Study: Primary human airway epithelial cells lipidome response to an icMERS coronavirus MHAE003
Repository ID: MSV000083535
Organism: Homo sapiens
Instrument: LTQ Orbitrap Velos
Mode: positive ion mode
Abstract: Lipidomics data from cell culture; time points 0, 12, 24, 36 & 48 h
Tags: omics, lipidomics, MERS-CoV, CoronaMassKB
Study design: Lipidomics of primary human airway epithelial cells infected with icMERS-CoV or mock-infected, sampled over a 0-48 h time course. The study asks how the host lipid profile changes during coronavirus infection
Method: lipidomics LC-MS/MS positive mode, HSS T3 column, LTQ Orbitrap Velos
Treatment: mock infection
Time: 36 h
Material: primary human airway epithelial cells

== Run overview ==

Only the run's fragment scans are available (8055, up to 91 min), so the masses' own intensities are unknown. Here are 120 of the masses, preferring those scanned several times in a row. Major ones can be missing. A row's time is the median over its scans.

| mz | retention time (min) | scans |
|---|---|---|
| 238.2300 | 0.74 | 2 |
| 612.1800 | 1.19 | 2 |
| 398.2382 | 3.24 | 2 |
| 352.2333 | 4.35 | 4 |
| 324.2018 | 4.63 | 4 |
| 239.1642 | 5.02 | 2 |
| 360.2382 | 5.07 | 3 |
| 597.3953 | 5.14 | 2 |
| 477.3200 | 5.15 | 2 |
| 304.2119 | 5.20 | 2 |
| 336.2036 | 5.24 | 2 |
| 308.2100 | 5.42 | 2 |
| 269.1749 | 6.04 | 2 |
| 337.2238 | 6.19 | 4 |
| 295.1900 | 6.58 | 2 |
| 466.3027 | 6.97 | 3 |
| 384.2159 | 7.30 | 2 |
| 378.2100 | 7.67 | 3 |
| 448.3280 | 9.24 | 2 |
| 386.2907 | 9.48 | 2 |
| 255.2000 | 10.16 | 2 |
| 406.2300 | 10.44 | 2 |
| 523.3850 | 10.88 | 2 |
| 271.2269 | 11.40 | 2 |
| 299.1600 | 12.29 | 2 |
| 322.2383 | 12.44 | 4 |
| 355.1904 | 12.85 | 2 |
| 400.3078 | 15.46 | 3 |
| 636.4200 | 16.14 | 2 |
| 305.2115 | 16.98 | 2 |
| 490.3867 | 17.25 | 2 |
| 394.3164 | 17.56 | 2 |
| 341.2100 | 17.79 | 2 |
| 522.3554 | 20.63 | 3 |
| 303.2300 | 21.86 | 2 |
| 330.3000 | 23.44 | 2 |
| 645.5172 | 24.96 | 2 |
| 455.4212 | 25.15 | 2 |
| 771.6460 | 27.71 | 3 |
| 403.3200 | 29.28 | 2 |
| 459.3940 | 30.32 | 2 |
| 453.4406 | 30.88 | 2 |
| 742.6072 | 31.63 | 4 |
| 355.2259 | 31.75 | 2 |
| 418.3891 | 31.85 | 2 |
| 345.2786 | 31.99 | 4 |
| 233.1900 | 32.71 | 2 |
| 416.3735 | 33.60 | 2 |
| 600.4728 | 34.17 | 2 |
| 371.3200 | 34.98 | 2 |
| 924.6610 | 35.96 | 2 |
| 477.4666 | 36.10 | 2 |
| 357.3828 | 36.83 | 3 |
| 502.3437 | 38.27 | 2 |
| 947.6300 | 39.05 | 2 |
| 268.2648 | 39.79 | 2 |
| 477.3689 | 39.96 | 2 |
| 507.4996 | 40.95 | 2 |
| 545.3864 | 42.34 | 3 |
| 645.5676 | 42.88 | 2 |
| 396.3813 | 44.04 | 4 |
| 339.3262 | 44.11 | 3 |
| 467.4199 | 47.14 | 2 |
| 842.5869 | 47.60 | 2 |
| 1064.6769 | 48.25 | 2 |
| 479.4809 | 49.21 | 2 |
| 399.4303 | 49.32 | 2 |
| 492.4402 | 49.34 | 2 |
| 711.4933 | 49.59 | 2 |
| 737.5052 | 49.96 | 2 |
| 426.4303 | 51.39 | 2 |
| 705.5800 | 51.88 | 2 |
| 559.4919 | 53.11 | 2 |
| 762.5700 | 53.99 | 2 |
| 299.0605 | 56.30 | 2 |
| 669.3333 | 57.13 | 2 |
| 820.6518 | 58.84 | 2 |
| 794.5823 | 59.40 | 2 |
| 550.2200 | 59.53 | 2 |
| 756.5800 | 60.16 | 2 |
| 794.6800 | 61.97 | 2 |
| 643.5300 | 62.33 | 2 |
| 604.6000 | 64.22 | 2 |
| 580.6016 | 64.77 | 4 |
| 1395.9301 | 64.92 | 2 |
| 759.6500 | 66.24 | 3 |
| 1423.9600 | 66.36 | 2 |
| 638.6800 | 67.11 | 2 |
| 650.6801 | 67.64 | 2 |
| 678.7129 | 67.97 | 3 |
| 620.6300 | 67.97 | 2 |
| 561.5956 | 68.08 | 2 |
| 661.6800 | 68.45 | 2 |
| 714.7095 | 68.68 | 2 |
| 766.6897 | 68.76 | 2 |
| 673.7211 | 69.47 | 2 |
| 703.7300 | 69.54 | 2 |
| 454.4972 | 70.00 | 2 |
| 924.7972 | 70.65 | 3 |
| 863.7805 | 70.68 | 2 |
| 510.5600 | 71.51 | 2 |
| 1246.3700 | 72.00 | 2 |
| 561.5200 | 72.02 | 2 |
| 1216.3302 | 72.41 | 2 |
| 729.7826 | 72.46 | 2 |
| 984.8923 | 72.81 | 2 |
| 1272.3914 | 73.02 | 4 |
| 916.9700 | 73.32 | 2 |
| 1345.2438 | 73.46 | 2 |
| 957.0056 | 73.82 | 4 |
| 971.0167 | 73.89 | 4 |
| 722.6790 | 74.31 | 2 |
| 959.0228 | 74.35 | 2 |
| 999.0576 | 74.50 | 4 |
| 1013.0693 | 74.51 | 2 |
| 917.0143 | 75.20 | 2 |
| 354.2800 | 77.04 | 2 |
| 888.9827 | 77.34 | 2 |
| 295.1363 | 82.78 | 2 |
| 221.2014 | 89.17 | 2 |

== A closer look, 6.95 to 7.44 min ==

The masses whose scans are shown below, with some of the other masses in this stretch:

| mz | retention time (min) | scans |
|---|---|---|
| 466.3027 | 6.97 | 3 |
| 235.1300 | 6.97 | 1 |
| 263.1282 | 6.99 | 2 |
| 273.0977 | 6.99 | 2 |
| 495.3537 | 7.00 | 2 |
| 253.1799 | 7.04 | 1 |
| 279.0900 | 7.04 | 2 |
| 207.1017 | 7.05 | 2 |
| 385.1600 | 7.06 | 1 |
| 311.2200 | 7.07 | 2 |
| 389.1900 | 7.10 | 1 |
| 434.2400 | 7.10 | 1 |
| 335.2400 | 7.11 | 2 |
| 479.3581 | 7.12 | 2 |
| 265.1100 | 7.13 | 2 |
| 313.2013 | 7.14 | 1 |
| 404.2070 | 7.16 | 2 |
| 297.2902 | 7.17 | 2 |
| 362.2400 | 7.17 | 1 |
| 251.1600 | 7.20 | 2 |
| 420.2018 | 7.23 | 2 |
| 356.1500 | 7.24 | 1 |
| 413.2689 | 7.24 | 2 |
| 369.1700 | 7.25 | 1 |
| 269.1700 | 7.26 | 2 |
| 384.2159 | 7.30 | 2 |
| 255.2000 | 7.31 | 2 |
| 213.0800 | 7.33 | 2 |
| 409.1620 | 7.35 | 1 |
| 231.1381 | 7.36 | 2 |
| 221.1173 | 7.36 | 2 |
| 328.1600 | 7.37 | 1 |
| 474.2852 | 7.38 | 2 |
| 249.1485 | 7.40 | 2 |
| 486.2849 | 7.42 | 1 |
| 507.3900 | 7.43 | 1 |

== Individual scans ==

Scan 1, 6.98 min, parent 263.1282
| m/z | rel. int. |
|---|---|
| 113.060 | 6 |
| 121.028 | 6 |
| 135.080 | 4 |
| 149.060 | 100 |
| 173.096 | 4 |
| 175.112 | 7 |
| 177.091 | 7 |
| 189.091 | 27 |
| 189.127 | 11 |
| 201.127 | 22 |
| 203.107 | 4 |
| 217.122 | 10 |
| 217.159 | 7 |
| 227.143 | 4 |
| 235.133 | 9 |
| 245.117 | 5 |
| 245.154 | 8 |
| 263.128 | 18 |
C15H19O4+; most likely C15H18O4 as [M+H]+. No structure assigned. Estimated probability 0.70.
Assigned peaks:
  263.128 precursor
  245.117 C15H17O3+ (H2O lost)
  235.133 C14H19O3+ (CO lost)
  217.122 C14H17O2+ (CH2O2 lost)
  203.107 C13H15O2+ (C2H4O2 lost)
  201.127 C14H17O+ (CH2O3 lost)
  189.127 C13H17O+ (C2H2O3 lost)
  189.091 C12H13O2+ (C3H6O2 lost)
  177.091 C11H13O2+ (C4H6O2 lost)
  175.112 C12H15O+ (C3H4O3 lost)
  173.096 C12H13O+ (C3H6O3 lost)
  149.060 C9H9O2+ (C6H10O2 lost)
  135.080 C9H11O+ (C6H8O3 lost)
  121.028 C7H5O2+ (C8H14O2 lost)
  113.060 C6H9O2+ (C9H10O2 lost)

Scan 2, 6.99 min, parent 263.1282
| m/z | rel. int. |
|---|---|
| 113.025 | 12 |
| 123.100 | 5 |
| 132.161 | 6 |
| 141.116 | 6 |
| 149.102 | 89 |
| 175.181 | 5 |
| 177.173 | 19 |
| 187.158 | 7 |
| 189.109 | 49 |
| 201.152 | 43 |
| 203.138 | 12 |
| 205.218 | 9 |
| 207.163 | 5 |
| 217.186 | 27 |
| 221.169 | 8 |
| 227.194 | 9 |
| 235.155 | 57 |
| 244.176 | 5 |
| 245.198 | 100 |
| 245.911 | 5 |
Ion formula C15H19O4+; adduct and structure open. A better scan would help confirm this. Some main peaks are unassigned, so the spectrum may be mixed.

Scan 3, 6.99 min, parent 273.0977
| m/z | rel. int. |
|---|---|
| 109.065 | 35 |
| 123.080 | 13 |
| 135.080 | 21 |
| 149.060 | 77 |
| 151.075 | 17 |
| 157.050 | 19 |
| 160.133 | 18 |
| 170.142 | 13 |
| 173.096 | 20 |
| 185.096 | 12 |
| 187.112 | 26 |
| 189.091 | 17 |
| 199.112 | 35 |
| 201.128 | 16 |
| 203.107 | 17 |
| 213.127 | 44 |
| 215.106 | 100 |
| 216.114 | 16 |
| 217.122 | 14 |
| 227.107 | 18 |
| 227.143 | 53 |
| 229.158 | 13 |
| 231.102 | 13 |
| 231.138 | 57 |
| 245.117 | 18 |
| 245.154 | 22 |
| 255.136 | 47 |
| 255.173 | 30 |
No confident match or formula.

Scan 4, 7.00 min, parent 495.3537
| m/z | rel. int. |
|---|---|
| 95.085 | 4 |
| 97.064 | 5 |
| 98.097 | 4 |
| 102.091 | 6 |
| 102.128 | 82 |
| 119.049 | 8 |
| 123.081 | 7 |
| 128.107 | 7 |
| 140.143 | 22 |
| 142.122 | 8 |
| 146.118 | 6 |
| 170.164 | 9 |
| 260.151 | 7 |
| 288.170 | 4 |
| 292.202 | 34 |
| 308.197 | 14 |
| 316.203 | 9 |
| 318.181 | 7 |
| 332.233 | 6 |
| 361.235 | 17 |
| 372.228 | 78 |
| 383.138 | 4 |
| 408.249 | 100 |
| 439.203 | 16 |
By mass alone: 170.164 C9H20N3+, 140.143 C9H18N+, 123.081 C8H11O+, 102.128 C6H16N+.

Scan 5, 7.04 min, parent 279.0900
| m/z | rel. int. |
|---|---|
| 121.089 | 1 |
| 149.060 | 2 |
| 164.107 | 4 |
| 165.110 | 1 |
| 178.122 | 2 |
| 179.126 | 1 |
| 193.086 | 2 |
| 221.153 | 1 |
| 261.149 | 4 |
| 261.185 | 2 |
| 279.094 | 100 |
Likely calcium adduct ion: CaC10H22NO3Cl+. Estimated probability 0.51.

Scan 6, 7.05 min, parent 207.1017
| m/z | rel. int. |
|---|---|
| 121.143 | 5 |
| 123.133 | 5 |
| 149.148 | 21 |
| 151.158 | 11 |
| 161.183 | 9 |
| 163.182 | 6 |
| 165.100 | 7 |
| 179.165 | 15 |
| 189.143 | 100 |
Ion formula C12H15O3+; adduct and structure open. A better scan would help confirm this. Some main peaks are unassigned, so the spectrum may be mixed.

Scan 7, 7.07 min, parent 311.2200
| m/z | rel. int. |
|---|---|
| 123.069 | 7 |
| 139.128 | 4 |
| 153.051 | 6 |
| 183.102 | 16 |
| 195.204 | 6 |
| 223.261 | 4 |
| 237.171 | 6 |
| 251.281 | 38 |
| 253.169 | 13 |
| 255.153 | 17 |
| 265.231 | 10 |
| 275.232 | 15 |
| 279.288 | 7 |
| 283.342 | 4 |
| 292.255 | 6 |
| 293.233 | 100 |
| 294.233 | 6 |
Ion formula probably C18H31O4+. A better scan would help confirm this. Some main peaks are unassigned, so the spectrum may be mixed.

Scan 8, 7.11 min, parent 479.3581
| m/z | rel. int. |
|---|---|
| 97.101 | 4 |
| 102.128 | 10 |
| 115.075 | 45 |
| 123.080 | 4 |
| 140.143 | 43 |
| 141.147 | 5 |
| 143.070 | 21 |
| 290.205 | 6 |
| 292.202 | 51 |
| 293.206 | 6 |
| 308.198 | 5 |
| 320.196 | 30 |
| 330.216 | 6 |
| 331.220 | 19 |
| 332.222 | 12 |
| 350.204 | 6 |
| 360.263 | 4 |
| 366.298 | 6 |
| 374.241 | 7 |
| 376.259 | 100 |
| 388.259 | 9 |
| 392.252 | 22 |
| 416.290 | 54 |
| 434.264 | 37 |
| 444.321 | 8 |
By mass alone: 140.143 C9H18N+, 102.128 C6H16N+.

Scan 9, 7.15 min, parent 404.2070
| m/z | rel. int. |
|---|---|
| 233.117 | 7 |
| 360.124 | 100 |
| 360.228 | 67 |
Ion formula probably C22H30NO6+. A better scan would help confirm this. Some main peaks are unassigned, so the spectrum may be mixed.

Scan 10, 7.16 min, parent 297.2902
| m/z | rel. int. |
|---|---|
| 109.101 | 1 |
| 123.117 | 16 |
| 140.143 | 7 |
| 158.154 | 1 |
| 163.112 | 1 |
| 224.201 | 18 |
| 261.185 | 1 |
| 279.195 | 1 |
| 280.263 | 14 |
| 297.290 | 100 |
C18H37N2O+; most likely C18H36N2O as [M+H]+. No structure assigned. Estimated probability 0.91.
Assigned peaks:
  297.290 precursor
  280.263 C18H34NO+ (NH3 lost)
  224.201 C14H26NO+ (C4H11N lost)
  163.112 C11H15O+
  158.154 C9H20NO+ (C9H17N lost)
  140.143 C9H18N+ (C9H19NO lost)
  123.117 C9H15+ (C9H22N2O lost)
  109.101 C8H13+ (C10H24N2O lost)
Candidates for C18H36N2O [M+H]+, with the chance of each:
  N-(2,2,6,6-tetramethylpiperidin-4-yl)nonanamide, CCCCCCCCC(=O)NC1CC(C)(C)NC(C)(C)C1 (0.13)
  none of these (0.87)

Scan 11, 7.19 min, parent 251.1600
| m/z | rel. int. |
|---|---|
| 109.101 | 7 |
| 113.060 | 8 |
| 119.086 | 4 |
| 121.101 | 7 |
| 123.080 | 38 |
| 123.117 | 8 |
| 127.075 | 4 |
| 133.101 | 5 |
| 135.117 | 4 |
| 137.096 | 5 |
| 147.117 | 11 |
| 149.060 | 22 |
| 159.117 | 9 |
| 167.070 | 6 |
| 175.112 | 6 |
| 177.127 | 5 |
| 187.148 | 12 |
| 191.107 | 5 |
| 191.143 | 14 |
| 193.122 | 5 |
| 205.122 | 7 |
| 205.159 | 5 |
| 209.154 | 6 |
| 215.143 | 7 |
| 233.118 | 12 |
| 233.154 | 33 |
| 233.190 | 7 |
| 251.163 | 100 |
By mass alone: 123.117 C9H15+, 109.101 C8H13+.

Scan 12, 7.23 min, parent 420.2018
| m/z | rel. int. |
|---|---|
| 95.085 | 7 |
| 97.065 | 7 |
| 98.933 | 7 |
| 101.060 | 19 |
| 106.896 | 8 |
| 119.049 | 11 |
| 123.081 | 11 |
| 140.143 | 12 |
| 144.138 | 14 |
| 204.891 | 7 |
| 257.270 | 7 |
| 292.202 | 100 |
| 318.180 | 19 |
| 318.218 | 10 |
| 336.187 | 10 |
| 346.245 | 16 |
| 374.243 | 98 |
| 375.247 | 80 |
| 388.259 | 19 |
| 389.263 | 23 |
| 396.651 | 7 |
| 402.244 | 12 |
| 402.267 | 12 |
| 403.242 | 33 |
By mass alone: 140.143 C9H18N+, 123.081 C8H11O+, 95.085 C7H11+.

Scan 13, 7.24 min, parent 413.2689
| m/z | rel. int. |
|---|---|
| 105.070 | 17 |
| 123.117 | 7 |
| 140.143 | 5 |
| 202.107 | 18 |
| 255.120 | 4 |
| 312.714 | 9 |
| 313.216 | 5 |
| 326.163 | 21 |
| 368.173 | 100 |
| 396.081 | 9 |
By mass alone: 123.117 C9H15+, 105.070 C8H9+.

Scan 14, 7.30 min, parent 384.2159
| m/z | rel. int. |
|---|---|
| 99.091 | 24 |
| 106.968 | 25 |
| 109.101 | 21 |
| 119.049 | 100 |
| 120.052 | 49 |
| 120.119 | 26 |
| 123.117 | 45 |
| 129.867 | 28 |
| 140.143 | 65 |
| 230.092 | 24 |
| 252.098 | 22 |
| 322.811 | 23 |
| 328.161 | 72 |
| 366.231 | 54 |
By mass alone: 140.143 C9H18N+, 123.117 C9H15+, 109.101 C8H13+, 99.091 C5H11N2+.

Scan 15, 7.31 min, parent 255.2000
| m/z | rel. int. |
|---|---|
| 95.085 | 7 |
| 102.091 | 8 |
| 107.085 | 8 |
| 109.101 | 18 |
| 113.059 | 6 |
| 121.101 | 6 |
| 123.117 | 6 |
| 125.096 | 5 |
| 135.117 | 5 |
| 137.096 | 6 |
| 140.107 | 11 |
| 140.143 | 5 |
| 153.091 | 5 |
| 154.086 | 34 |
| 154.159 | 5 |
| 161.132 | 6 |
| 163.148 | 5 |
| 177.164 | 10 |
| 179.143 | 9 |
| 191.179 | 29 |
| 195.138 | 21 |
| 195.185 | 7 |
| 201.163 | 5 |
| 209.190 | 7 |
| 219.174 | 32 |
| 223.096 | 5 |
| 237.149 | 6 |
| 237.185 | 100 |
No annotation.

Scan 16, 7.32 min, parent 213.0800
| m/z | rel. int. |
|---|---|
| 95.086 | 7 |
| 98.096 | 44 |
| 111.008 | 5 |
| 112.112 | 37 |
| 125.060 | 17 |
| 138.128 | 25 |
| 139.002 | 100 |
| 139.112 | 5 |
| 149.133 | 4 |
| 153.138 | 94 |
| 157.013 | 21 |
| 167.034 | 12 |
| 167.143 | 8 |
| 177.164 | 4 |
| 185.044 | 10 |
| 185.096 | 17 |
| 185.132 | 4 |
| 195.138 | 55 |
By mass alone: 112.112 C7H14N+, 98.096 C6H12N+, 95.086 C7H11+.

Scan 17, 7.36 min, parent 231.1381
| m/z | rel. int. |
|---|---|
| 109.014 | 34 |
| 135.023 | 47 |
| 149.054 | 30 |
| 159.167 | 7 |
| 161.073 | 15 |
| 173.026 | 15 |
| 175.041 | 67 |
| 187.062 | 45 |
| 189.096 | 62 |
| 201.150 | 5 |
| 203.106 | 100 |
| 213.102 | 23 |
Ion formula probably C15H19O2+. A better scan would help confirm this. Some main peaks are unassigned, so the spectrum may be mixed.

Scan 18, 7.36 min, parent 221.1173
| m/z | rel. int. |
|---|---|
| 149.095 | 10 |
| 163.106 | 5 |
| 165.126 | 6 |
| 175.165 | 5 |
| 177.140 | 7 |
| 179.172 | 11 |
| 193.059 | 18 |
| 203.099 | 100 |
Ion formula C13H17O3+; adduct and structure open. A better scan would help confirm this. Some main peaks are unassigned, so the spectrum may be mixed.

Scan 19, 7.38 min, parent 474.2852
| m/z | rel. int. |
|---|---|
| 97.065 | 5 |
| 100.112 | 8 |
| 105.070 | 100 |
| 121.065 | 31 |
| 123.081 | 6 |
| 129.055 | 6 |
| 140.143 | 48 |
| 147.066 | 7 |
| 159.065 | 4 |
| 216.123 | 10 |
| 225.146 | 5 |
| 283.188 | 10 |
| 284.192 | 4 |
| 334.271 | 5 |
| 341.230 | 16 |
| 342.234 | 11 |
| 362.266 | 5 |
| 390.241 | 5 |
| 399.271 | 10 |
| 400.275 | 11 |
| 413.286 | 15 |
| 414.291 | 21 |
By mass alone: 140.143 C9H18N+, 123.081 C8H11O+, 105.070 C8H9+, 100.112 C6H14N+.

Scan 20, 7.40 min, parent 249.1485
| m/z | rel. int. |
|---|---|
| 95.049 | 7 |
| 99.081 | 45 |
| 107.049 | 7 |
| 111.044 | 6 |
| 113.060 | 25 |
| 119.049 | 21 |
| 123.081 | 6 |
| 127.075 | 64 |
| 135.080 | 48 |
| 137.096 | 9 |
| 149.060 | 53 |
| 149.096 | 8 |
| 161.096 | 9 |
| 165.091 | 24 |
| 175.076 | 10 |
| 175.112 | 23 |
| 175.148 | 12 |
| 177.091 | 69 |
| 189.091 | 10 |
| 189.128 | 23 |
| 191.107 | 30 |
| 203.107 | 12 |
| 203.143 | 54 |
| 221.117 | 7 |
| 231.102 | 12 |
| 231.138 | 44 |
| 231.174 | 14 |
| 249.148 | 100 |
C15H21O3+; most likely C15H20O3 as [M+H]+. No structure assigned. Estimated probability 0.93.
Assigned peaks:
  249.148 precursor
  231.138 C15H19O2+ (H2O lost)
  221.117 C13H17O3+ (C2H4 lost)
  203.143 C14H19O+ (CH2O2 lost)
  203.107 C13H15O2+ (C2H6O lost)
  191.107 C12H15O2+ (C3H6O lost)
  189.128 C13H17O+ (C2H4O2 lost)
  189.091 C12H13O2+ (C3H8O lost)
  177.091 C11H13O2+ (C4H8O lost)
  175.148 C13H19+ (C2H2O3 lost)
  175.112 C12H15O+ (C3H6O2 lost)
  175.076 C11H11O2+ (C4H10O lost)
  165.091 C10H13O2+ (C5H8O lost)
  161.096 C11H13O+ (C4H8O2 lost)
  149.096 C10H13O+ (C5H8O2 lost)
  149.060 C9H9O2+ (C6H12O lost)
  137.096 C9H13O+ (C6H8O2 lost)
  135.080 C9H11O+ (C6H10O2 lost)
  127.075 C7H11O2+ (C8H10O lost)
  123.081 C8H11O+ (C7H10O2 lost)
  119.049 C8H7O+ (C7H14O2 lost)
  113.060 C6H9O2+ (C9H12O lost)
  111.044 C6H7O2+ (C9H14O lost)
  107.049 C7H7O+ (C8H14O2 lost)
  99.081 C6H11O+ (C9H10O2 lost)
  95.049 C6H7O+ (C9H14O2 lost)

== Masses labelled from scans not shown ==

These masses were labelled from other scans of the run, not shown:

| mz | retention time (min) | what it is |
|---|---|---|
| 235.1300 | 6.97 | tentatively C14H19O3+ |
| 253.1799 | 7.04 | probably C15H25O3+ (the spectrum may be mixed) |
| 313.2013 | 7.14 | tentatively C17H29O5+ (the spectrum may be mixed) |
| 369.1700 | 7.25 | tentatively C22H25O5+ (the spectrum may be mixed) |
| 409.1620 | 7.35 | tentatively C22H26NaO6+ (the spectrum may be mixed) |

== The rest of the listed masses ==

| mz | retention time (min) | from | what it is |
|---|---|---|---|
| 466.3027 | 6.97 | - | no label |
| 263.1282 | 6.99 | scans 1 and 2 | probably C15H18O4 [M+H]+ |
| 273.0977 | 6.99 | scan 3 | no label |
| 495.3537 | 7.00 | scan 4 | no label |
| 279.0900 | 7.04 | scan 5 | probably a calcium adduct ion |
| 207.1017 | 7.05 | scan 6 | probably C12H15O3+ (the spectrum may be mixed) |
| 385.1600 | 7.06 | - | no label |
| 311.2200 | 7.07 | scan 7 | tentatively C18H31O4+ (the spectrum may be mixed) |
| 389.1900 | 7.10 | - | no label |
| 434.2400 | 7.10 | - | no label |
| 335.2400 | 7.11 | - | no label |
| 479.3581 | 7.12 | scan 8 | no label |
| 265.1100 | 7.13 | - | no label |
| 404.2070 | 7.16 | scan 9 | tentatively C22H30NO6+ (the spectrum may be mixed) |
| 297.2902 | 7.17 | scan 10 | probably C18H36N2O [M+H]+ |
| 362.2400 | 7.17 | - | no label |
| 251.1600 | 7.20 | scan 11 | no label |
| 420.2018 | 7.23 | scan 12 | no label |
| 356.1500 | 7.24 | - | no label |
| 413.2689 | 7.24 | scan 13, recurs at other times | no label (perhaps background, or a peak's tail) |
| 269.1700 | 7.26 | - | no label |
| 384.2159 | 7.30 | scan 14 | no label |
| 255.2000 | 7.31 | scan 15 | no label |
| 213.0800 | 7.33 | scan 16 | no label |
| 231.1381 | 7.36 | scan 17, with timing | probably [M+H-H2O]+ of the molecule that gives 249.1485 (C15H20O3) |
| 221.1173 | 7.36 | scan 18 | probably C13H17O3+ (the spectrum may be mixed) |
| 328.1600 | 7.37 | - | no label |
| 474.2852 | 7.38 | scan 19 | no label |
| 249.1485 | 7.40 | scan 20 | probably C15H20O3 [M+H]+ |
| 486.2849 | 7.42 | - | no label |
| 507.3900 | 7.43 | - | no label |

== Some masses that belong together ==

- At 7.40 min, 2 masses probably come from one molecule, C15H20O3: 249.1485 [M+H]+ and 231.1381 [M+H-H2O]+.